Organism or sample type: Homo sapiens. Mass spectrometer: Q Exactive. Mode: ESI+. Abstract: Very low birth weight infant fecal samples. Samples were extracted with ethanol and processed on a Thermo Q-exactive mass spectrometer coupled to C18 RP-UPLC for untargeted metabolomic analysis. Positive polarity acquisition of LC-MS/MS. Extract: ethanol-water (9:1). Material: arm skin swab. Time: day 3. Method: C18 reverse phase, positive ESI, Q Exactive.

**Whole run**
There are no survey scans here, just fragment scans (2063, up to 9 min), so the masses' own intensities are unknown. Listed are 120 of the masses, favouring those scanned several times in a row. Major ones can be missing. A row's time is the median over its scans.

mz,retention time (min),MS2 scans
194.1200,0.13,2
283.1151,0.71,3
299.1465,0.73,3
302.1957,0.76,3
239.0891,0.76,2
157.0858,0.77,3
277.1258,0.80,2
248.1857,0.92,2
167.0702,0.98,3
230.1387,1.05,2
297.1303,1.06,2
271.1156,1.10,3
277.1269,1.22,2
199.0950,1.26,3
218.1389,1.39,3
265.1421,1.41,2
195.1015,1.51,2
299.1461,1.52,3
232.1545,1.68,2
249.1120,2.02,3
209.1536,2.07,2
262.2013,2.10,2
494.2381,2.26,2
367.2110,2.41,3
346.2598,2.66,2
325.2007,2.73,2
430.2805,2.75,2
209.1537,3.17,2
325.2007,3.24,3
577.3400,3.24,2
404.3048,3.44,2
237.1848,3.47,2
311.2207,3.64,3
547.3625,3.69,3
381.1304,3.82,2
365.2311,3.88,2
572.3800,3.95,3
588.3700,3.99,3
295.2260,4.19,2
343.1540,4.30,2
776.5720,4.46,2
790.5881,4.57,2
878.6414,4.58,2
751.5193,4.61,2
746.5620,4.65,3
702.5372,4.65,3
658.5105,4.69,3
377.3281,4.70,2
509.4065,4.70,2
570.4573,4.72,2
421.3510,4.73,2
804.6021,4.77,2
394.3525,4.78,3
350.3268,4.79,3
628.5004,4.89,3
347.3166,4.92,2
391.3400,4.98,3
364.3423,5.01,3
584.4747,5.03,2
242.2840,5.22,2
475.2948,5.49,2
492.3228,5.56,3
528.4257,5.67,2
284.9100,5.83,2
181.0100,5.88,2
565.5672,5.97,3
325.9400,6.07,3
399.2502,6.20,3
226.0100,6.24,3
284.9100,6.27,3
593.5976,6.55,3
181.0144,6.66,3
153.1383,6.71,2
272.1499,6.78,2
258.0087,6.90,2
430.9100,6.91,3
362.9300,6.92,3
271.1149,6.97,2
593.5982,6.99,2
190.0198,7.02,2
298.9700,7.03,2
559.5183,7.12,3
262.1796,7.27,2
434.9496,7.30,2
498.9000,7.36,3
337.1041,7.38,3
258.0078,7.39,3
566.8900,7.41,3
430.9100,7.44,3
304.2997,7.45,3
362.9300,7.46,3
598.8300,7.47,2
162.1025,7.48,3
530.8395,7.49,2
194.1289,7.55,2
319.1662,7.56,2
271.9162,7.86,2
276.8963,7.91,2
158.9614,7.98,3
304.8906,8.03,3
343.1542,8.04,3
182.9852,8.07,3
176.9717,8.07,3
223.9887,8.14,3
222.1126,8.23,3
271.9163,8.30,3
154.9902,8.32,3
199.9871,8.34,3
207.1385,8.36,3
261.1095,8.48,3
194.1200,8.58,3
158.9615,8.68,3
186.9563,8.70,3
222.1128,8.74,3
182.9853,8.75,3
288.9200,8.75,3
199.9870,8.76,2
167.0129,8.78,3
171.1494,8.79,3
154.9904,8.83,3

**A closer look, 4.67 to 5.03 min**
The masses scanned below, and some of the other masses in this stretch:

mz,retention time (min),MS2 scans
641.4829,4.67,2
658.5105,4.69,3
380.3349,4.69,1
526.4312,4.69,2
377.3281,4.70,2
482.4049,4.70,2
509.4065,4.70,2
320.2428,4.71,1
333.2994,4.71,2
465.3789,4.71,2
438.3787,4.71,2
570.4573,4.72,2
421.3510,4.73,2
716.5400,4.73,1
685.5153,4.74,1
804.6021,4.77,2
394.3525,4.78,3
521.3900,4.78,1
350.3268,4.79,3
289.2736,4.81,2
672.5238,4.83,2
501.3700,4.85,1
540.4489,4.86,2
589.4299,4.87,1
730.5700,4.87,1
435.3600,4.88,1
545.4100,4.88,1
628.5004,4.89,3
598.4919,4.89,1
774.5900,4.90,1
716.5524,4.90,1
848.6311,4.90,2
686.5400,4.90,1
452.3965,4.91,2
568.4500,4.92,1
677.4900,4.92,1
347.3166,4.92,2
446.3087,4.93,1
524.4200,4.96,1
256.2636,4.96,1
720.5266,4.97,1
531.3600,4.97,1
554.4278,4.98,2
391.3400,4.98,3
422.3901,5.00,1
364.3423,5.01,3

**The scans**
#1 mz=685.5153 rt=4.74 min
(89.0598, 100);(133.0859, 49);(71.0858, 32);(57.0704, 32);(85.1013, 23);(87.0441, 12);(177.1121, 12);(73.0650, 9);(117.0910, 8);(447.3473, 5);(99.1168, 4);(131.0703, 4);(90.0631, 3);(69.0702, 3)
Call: Composition C39H74O7P+; not identified further. This ion alone may not settle the call. (p = 0.90).
Peak formulas, by exact mass:
447.3473 C28H47O4+
117.0910 C6H13O2+
87.0441 C4H7O2+
85.1013 C6H13+
73.0650 C4H9O+
71.0858 C5H11+
57.0704 C4H9+

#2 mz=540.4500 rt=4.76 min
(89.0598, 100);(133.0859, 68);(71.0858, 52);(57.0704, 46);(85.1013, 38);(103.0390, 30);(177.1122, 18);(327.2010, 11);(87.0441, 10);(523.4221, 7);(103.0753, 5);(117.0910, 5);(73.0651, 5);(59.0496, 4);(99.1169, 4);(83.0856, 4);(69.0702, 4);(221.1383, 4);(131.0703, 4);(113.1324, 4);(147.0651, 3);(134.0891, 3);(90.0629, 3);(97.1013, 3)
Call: Likely formula C28H58O8 ([M+NH4]+, ion C28H62NO8+). (p = 0.99). Class: Organooxygen compounds.
Peak formulas, by exact mass:
523.4221 C28H59O8+ loss of NH3
327.2010 C14H31O8+
117.0910 C6H13O2+
103.0753 C5H11O2+
103.0390 C4H7O3+
99.1169 C7H15+
87.0441 C4H7O2+
85.1013 C6H13+
83.0856 C6H11+
73.0651 C4H9O+
71.0858 C5H11+
69.0702 C5H9+
59.0496 C3H7O+
57.0704 C4H9+
Chance of each structure for C28H58O8 [M+NH4]+:
0.48 CCCCCCCCCCCCCCOCCOCCOCCOCCOCCOCCOCCO
0.52 other

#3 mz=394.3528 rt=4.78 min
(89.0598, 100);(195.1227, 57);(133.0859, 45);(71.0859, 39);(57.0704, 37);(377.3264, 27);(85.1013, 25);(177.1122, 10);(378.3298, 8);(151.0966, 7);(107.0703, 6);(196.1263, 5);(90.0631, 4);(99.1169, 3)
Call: Likely formula C21H44O5 ([M+NH4]+, ion C21H48NO5+). (p = 0.99). Class: Organooxygen compounds.
Peak formulas, by exact mass:
377.3264 C21H45O5+ loss of NH3
195.1227 C8H19O5+ loss of C13H29N
151.0966 C6H15O4+
107.0703 C4H11O3+
85.1013 C6H13+
71.0859 C5H11+
57.0704 C4H9+

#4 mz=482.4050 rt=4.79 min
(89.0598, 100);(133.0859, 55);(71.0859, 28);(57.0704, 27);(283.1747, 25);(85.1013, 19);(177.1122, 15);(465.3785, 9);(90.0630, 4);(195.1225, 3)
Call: Likely formula C25H52O7 ([M+NH4]+, ion C25H56NO7+). (p = 1.00). Class: Organooxygen compounds.
Peak formulas, by exact mass:
465.3785 C25H53O7+ loss of NH3
283.1747 C12H27O7+ loss of C13H29N
85.1013 C6H13+
71.0859 C5H11+
57.0704 C4H9+

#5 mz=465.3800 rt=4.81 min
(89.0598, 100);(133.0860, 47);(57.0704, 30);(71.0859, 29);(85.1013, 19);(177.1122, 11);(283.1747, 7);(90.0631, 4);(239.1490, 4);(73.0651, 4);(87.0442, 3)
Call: Elutes with scan 4, and the two masses fit one molecule, C25H52O7, as [M+NH4]+ there and [M+H]+ here. So this ion is probably C25H53O7+.
Peak formulas, by exact mass:
283.1747 C12H27O7+ loss of C13H26
85.1013 C6H13+
71.0859 C5H11+
57.0704 C4H9+

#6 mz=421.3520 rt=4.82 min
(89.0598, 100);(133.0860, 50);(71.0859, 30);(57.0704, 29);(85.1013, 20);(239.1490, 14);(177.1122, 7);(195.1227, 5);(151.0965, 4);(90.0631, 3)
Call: Likely formula C23H48O6 ([M+H]+, ion C23H49O6+). (p = 0.99). Class: Organooxygen compounds.
Peak formulas, by exact mass:
239.1490 C10H23O6+ loss of C13H26
195.1227 C8H19O5+
85.1013 C6H13+
71.0859 C5H11+
57.0704 C4H9+
Chance of each structure for C23H48O6 [M+H]+:
0.48 2-[2-[2-[2-(2-tridecoxyethoxy)ethoxy]ethoxy]ethoxy]ethanol, CCCCCCCCCCCCCOCCOCCOCCOCCOCCO
0.52 other

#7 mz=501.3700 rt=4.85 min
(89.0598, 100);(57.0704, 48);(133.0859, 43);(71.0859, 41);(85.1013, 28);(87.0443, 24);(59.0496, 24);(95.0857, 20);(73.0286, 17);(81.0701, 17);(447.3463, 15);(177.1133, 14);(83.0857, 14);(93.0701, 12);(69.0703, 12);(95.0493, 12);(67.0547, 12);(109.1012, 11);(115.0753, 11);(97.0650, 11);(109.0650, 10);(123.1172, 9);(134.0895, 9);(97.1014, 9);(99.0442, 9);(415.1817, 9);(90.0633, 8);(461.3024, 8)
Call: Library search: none. No formula scored well. Fragments with one fitting formula: 123.1172 C9H15+, 109.1012 C8H13+, 109.0650 C7H9O+, 97.1014 C7H13+, 97.0650 C6H9O+, 95.0857 C7H11+, 93.0701 C7H9+, 89.0598 C4H9O2+, 87.0443 C4H7O2+, 85.1013 C6H13+, 83.0857 C6H11+, 81.0701 C6H9+, 73.0286 C3H5O2+, 71.0859 C5H11+, 69.0703 C5H9+, 67.0547 C5H7+, 59.0496 C3H7O+, 57.0704 C4H9+. Often a marker: 89.0598 (polyethylene glycol unit); isomers are possible.

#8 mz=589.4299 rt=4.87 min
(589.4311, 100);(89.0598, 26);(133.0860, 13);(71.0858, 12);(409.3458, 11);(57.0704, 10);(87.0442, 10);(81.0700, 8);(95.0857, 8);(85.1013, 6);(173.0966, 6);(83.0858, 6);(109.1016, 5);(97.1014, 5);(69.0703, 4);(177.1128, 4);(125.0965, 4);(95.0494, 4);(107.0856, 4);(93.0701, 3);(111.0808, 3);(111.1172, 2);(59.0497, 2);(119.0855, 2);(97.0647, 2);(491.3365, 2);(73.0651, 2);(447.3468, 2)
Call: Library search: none. Candidate ion formulas, none certain: C32H61O9+, score 0.58. Top candidate: [M+H]+ of C32H60O9. Assuming C32H61O9+: fragments: 491.3365 C29H47O6+, 409.3458 C29H45O+, 173.0966 C12H13O+, 125.0965 C8H13O+, 119.0855 C9H11+, 111.1172 C8H15+, 111.0808 C7H11O+, 109.1016 C8H13+, 107.0856 C8H11+, 97.1014 C7H13+, 97.0647 C6H9O+, 95.0857 C7H11+, 95.0494 C6H7O+, 93.0701 C7H9+, 87.0442 C4H7O2+, 85.1013 C6H13+, 83.0858 C6H11+, 81.0700 C6H9+, 73.0651 C4H9O+, 71.0858 C5H11+, 69.0703 C5H9+, 59.0497 C3H7O+, 57.0704 C4H9+.

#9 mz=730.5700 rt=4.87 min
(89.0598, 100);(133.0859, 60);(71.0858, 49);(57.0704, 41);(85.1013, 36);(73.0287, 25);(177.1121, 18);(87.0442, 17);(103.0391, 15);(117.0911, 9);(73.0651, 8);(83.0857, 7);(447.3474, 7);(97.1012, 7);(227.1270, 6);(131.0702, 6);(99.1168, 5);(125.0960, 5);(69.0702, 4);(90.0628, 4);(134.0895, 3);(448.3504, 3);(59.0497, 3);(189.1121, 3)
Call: [M+NH4]+ of C37H76O12; a weak lead is CCCCCCCCCCCCCCCOCCOCCOCCOCCOCCOCCOCCOCCOCCOCCOCCO or something close to it. (p = 0.50).
Peak formulas, by exact mass:
227.1270 C12H19O4+
177.1121 C8H17O4+
133.0859 C6H13O3+
131.0702 C6H11O3+
125.0960 C8H13O+
117.0911 C6H13O2+
103.0391 C4H7O3+
99.1168 C7H15+
97.1012 C7H13+
89.0598 C4H9O2+
87.0442 C4H7O2+
85.1013 C6H13+
83.0857 C6H11+
73.0651 C4H9O+
73.0287 C3H5O2+
71.0858 C5H11+
69.0702 C5H9+
57.0704 C4H9+

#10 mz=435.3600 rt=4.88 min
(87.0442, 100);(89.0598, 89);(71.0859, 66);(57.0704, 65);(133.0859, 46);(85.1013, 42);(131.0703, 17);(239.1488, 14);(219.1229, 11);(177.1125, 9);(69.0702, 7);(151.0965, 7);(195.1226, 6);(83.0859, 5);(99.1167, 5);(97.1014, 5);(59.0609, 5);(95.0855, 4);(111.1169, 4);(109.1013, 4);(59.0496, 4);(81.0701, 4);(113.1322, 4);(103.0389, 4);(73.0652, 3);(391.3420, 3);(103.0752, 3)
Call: Ion formula probably C29H48NaO+. This ion alone may not settle the call. Some main peaks are unassigned, so the spectrum may be mixed.

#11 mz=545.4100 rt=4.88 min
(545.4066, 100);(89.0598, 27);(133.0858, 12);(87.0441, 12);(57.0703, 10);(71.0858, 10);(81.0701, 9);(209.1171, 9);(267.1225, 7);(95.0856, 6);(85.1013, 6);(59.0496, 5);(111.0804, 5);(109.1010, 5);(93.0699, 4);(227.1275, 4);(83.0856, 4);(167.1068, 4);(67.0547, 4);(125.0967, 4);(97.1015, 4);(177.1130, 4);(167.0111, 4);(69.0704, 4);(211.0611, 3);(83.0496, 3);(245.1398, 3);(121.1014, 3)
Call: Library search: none. No formula scored well. Fragments with one fitting formula: 125.0967 C8H13O+, 121.1014 C9H13+, 109.1010 C8H13+, 97.1015 C7H13+, 95.0856 C7H11+, 93.0699 C7H9+, 89.0598 C4H9O2+, 87.0441 C4H7O2+, 85.1013 C6H13+, 83.0856 C6H11+, 83.0496 C5H7O+, 81.0701 C6H9+, 71.0858 C5H11+, 69.0704 C5H9+, 67.0547 C5H7+, 59.0496 C3H7O+, 57.0703 C4H9+. Often a marker: 89.0598 (polyethylene glycol unit); isomers are possible.

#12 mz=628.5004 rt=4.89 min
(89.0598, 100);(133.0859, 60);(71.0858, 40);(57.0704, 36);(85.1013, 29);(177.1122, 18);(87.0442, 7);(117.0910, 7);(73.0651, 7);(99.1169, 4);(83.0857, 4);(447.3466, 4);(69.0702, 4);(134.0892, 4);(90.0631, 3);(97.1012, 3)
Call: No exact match. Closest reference: Polidocanol, CCCCCCCCCCCCOCCOCCOCCOCCOCCOCCOCCOCCOCCO ([M+NH4]+ 600.4681), shifted by +28.0313 (+C2H4). Likely C32H66O10, observed as [M+NH4]+. Suggests C2H4 more (chain two carbons longer, or two methyls).
Peak formulas, by exact mass:
177.1122 C8H17O4+
133.0859 C6H13O3+
117.0910 C6H13O2+
99.1169 C7H15+
97.1012 C7H13+
89.0598 C4H9O2+
87.0442 C4H7O2+
85.1013 C6H13+
83.0857 C6H11+
73.0651 C4H9O+
71.0858 C5H11+
69.0702 C5H9+
57.0704 C4H9+

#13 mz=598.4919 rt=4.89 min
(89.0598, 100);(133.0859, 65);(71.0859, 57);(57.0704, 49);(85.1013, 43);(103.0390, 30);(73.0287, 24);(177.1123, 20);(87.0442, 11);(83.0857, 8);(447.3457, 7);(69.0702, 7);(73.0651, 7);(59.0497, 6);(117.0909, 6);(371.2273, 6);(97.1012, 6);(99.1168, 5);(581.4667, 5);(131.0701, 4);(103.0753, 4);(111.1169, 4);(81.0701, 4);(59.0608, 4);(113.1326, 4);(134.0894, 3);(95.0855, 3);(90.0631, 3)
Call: [M+NH4]+ of C31H64O9; a weak lead is CCCCCCCCCCCCCCCOCCOCCOCCOCCOCCOCCOCCOCCO or something close to it. (p = 0.63). Class: Organooxygen compounds.
Peak formulas, by exact mass:
371.2273 C16H35O9+
131.0701 C6H11O3+
117.0909 C6H13O2+
111.1169 C8H15+
103.0753 C5H11O2+
103.0390 C4H7O3+
99.1168 C7H15+
97.1012 C7H13+
87.0442 C4H7O2+
85.1013 C6H13+
83.0857 C6H11+
73.0651 C4H9O+
73.0287 C3H5O2+
71.0859 C5H11+
69.0702 C5H9+
59.0497 C3H7O+
57.0704 C4H9+

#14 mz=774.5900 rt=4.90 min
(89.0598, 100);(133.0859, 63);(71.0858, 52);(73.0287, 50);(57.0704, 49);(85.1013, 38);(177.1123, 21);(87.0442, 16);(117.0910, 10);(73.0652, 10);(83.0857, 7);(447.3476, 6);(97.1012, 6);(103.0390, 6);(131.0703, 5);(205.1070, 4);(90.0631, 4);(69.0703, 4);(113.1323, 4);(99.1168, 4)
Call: Likely formula C39H80O13 ([M+NH4]+, ion C39H84NO13+). (p = 0.79).
Peak formulas, by exact mass:
205.1070 C9H17O5+
177.1123 C8H17O4+
133.0859 C6H13O3+
131.0703 C6H11O3+
117.0910 C6H13O2+
113.1323 C8H17+
103.0390 C4H7O3+
97.1012 C7H13+
89.0598 C4H9O2+
87.0442 C4H7O2+
85.1013 C6H13+
83.0857 C6H11+
73.0652 C4H9O+
73.0287 C3H5O2+
71.0858 C5H11+
69.0703 C5H9+
57.0704 C4H9+
Chance of each structure for C39H80O13 [M+NH4]+:
0.08 CCCCCCCCCCCCCCCOCCOCCOCCOCCOCCOCCOCCOCCOCCOCCOCCOCCO
0.03 CCCCCCCCCCCCCOCC(C)OCC(C)OCCOCCOCCOCCOCCOCCOCCOCCOCCOCCO (in silico)
0.03 CCCCCCCCCCCCOCC(C)OCC(C)OCC(C)OCCOCCOCCOCCOCCOCCOCCOCCOCCO (in silico)
0.86 other

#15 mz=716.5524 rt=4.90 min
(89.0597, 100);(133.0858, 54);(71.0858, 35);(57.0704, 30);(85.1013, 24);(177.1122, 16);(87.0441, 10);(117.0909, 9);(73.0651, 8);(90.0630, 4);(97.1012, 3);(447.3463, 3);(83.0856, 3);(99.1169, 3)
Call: [M+NH4]+ of C36H74O12; a weak lead is CCCCCCCCCCCCCCOCCOCCOCCOCCOCCOCCOCCOCCOCCOCCOCCO or something close to it. (p = 0.56). Class: Organooxygen compounds.
Peak formulas, by exact mass:
177.1122 C8H17O4+
133.0858 C6H13O3+
117.0909 C6H13O2+
89.0597 C4H9O2+
87.0441 C4H7O2+
85.1013 C6H13+
73.0651 C4H9O+
71.0858 C5H11+
57.0704 C4H9+

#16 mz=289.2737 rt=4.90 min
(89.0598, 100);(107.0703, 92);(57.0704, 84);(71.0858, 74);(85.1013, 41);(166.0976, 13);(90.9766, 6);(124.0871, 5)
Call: Likely formula C17H36O3 ([M+H]+, ion C17H37O3+). (p = 1.00). Class: Organooxygen compounds.
Peak formulas, by exact mass:
107.0703 C4H11O3+ loss of C13H26
85.1013 C6H13+
71.0858 C5H11+
57.0704 C4H9+
Chance of each structure for C17H36O3 [M+H]+:
0.27 2-(2-tridecoxyethoxy)ethanol, CCCCCCCCCCCCCOCCOCCO
0.73 other

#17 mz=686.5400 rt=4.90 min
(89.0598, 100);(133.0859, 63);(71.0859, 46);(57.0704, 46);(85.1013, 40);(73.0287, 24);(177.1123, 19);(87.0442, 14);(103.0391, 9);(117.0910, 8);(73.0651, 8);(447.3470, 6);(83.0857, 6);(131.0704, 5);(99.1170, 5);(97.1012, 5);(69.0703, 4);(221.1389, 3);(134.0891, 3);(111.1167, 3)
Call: [M+NH4]+ of C35H72O11; a weak lead is CCCCCCCCCCCCCCCOCCOCCOCCOCCOCCOCCOCCOCCOCCOCCO or something close to it. (p = 0.53). Class: Organooxygen compounds.
Peak formulas, by exact mass:
177.1123 C8H17O4+
133.0859 C6H13O3+
131.0704 C6H11O3+
117.0910 C6H13O2+
103.0391 C4H7O3+
99.1170 C7H15+
97.1012 C7H13+
89.0598 C4H9O2+
87.0442 C4H7O2+
85.1013 C6H13+
83.0857 C6H11+
73.0651 C4H9O+
73.0287 C3H5O2+
71.0859 C5H11+
69.0703 C5H9+
57.0704 C4H9+
Chance of each structure for C35H72O11 [M+NH4]+:
0.40 CCCCCCCCCCCCCCCOCCOCCOCCOCCOCCOCCOCCOCCOCCOCCO
0.60 other

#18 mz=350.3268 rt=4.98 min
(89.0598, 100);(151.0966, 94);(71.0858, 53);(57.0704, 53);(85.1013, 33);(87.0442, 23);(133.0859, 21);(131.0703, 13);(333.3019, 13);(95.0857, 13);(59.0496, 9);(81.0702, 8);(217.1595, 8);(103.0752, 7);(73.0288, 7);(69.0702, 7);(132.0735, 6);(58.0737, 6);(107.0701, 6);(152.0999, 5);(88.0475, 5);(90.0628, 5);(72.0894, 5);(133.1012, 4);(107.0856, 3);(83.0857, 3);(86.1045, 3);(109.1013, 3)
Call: [M+NH4]+ of C19H40O4; a weak lead is 2-[2-(2-tridecoxyethoxy)ethoxy]ethanol, CCCCCCCCCCCCCOCCOCCOCCO or something close to it. (p = 0.56). Class: Organooxygen compounds.
Peak formulas, by exact mass:
333.3019 C19H41O4+ loss of NH3
151.0966 C6H15O4+ loss of C13H29N
131.0703 C6H11O3+
107.0701 C4H11O3+
103.0752 C5H11O2+
95.0857 C7H11+
87.0442 C4H7O2+
85.1013 C6H13+
81.0702 C6H9+
73.0288 C3H5O2+
71.0858 C5H11+
69.0702 C5H9+
59.0496 C3H7O+
57.0704 C4H9+

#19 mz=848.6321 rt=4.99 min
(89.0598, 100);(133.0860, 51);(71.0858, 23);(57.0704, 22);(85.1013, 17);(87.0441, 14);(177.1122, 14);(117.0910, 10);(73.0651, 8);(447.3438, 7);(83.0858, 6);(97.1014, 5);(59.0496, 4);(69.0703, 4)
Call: Likely formula C42H86O15 ([M+NH4]+, ion C42H90NO15+). (p = 0.96). Class: Organooxygen compounds.
Peak formulas, by exact mass:
177.1122 C8H17O4+
133.0860 C6H13O3+
117.0910 C6H13O2+
97.1014 C7H13+
89.0598 C4H9O2+
87.0441 C4H7O2+
85.1013 C6H13+
83.0858 C6H11+
73.0651 C4H9O+
71.0858 C5H11+
69.0703 C5H9+
59.0496 C3H7O+
57.0704 C4H9+

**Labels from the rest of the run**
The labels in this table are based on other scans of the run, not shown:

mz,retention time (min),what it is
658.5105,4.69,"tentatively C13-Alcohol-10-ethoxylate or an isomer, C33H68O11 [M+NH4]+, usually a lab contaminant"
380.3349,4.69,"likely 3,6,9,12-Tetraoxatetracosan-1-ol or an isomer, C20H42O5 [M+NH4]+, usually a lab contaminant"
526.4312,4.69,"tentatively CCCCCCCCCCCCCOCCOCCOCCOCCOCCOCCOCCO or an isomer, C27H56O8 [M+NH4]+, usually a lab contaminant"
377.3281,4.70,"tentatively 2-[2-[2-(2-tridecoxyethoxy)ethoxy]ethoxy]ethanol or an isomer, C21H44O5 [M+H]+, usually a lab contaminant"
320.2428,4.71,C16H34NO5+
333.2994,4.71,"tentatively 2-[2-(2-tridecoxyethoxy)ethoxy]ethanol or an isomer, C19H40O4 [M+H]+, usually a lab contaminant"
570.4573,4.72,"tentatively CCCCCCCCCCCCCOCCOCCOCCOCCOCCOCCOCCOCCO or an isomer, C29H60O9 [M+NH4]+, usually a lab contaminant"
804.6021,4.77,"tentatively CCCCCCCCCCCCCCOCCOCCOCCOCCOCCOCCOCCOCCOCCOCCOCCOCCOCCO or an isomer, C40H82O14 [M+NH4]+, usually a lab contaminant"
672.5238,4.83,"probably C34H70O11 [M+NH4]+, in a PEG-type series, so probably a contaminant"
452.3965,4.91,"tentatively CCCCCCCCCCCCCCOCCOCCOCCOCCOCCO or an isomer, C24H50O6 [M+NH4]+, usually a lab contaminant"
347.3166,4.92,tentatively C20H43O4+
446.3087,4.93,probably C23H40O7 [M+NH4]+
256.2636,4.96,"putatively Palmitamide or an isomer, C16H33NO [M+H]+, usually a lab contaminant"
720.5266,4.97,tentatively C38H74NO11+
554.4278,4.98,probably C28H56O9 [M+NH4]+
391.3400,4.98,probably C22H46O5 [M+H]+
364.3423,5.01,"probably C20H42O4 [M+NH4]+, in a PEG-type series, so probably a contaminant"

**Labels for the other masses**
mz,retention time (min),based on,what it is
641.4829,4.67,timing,"probably [M+H]+ of the molecule that gives 658.5105 (tentatively C13-Alcohol-10-ethoxylate or an isomer), usually a lab contaminant"
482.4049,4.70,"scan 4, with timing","probably [M+NH4]+ of the molecule that gives 465.3789 (C25H52O7), in a PEG-type series, so probably a contaminant"
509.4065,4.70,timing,"probably [M+H]+ of the molecule that gives 526.4312 (tentatively CCCCCCCCCCCCCOCCOCCOCCOCCOCCOCCOCCO or an isomer), usually a lab contaminant"
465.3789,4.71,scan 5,"probably C25H52O7 [M+H]+, in a PEG-type series, so probably a contaminant"
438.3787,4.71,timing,"probably [M+NH4]+ of the molecule that gives 421.3510 (C23H48O6), in a PEG-type series, so probably a contaminant"
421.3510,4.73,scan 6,"probably C23H48O6 [M+H]+, in a PEG-type series, so probably a contaminant"
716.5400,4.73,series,"probably an ethoxylated polymer, in a series 44.026 Da apart in neutral mass"
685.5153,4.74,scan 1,"probably C39H74O7P+, in a PEG-type series, so probably a contaminant"
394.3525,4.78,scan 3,"probably C21H44O5 [M+NH4]+, in a PEG-type series, so probably a contaminant"
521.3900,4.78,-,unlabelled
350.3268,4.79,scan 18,"tentatively 2-[2-(2-tridecoxyethoxy)ethoxy]ethanol or an isomer, C19H40O4 [M+NH4]+, usually a lab contaminant"
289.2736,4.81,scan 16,probably C17H36O3 [M+H]+
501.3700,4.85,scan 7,unlabelled
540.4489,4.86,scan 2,"probably C28H58O8 [M+NH4]+, in a PEG-type series, so probably a contaminant"
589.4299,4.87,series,"probably an ethoxylated polymer, in a series 44.026 Da apart in neutral mass"
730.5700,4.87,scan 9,"tentatively CCCCCCCCCCCCCCCOCCOCCOCCOCCOCCOCCOCCOCCOCCOCCOCCO or an isomer, C37H76O12 [M+NH4]+, usually a lab contaminant"
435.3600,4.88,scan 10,tentatively C29H48NaO+ (the spectrum may be mixed)
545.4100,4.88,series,"probably an ethoxylated polymer, in a series 44.026 Da apart in neutral mass"
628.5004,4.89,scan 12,"probably C32H66O10 [M+NH4]+, in a PEG-type series, so probably a contaminant"
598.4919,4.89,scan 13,"tentatively CCCCCCCCCCCCCCCOCCOCCOCCOCCOCCOCCOCCOCCO or an isomer, C31H64O9 [M+NH4]+, usually a lab contaminant"
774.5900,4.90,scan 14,probably C39H80O13 [M+NH4]+
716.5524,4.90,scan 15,"tentatively CCCCCCCCCCCCCCOCCOCCOCCOCCOCCOCCOCCOCCOCCOCCOCCO or an isomer, C36H74O12 [M+NH4]+, usually a lab contaminant"
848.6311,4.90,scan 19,"probably C42H86O15 [M+NH4]+, in a PEG-type series, so probably a contaminant"
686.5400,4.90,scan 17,"tentatively CCCCCCCCCCCCCCCOCCOCCOCCOCCOCCOCCOCCOCCOCCOCCO or an isomer, C35H72O11 [M+NH4]+, usually a lab contaminant"
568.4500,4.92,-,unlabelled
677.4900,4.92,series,"probably an ethoxylated polymer, in a series 44.026 Da apart in neutral mass"
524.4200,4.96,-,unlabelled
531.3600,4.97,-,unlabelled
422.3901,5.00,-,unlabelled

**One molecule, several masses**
- At 4.69 min, 2 masses probably come from one molecule, tentatively C13-Alcohol-10-ethoxylate or an isomer (C33H68O11), usually a lab contaminant: 658.5105 [M+NH4]+ and 641.4829 [M+H]+.
- At 4.69 min, 2 masses probably come from one molecule, tentatively CCCCCCCCCCCCCOCCOCCOCCOCCOCCOCCOCCO or an isomer (C27H56O8), usually a lab contaminant: 526.4312 [M+NH4]+ and 509.4065 [M+H]+.
- At 4.71 min, 2 masses probably come from one molecule, C25H52O7, in a PEG-type series, so probably a contaminant: 465.3789 [M+H]+ and 482.4049 [M+NH4]+.
- At 4.73 min, 2 masses probably come from one molecule, C23H48O6, in a PEG-type series, so probably a contaminant: 421.3510 [M+H]+ and 438.3787 [M+NH4]+.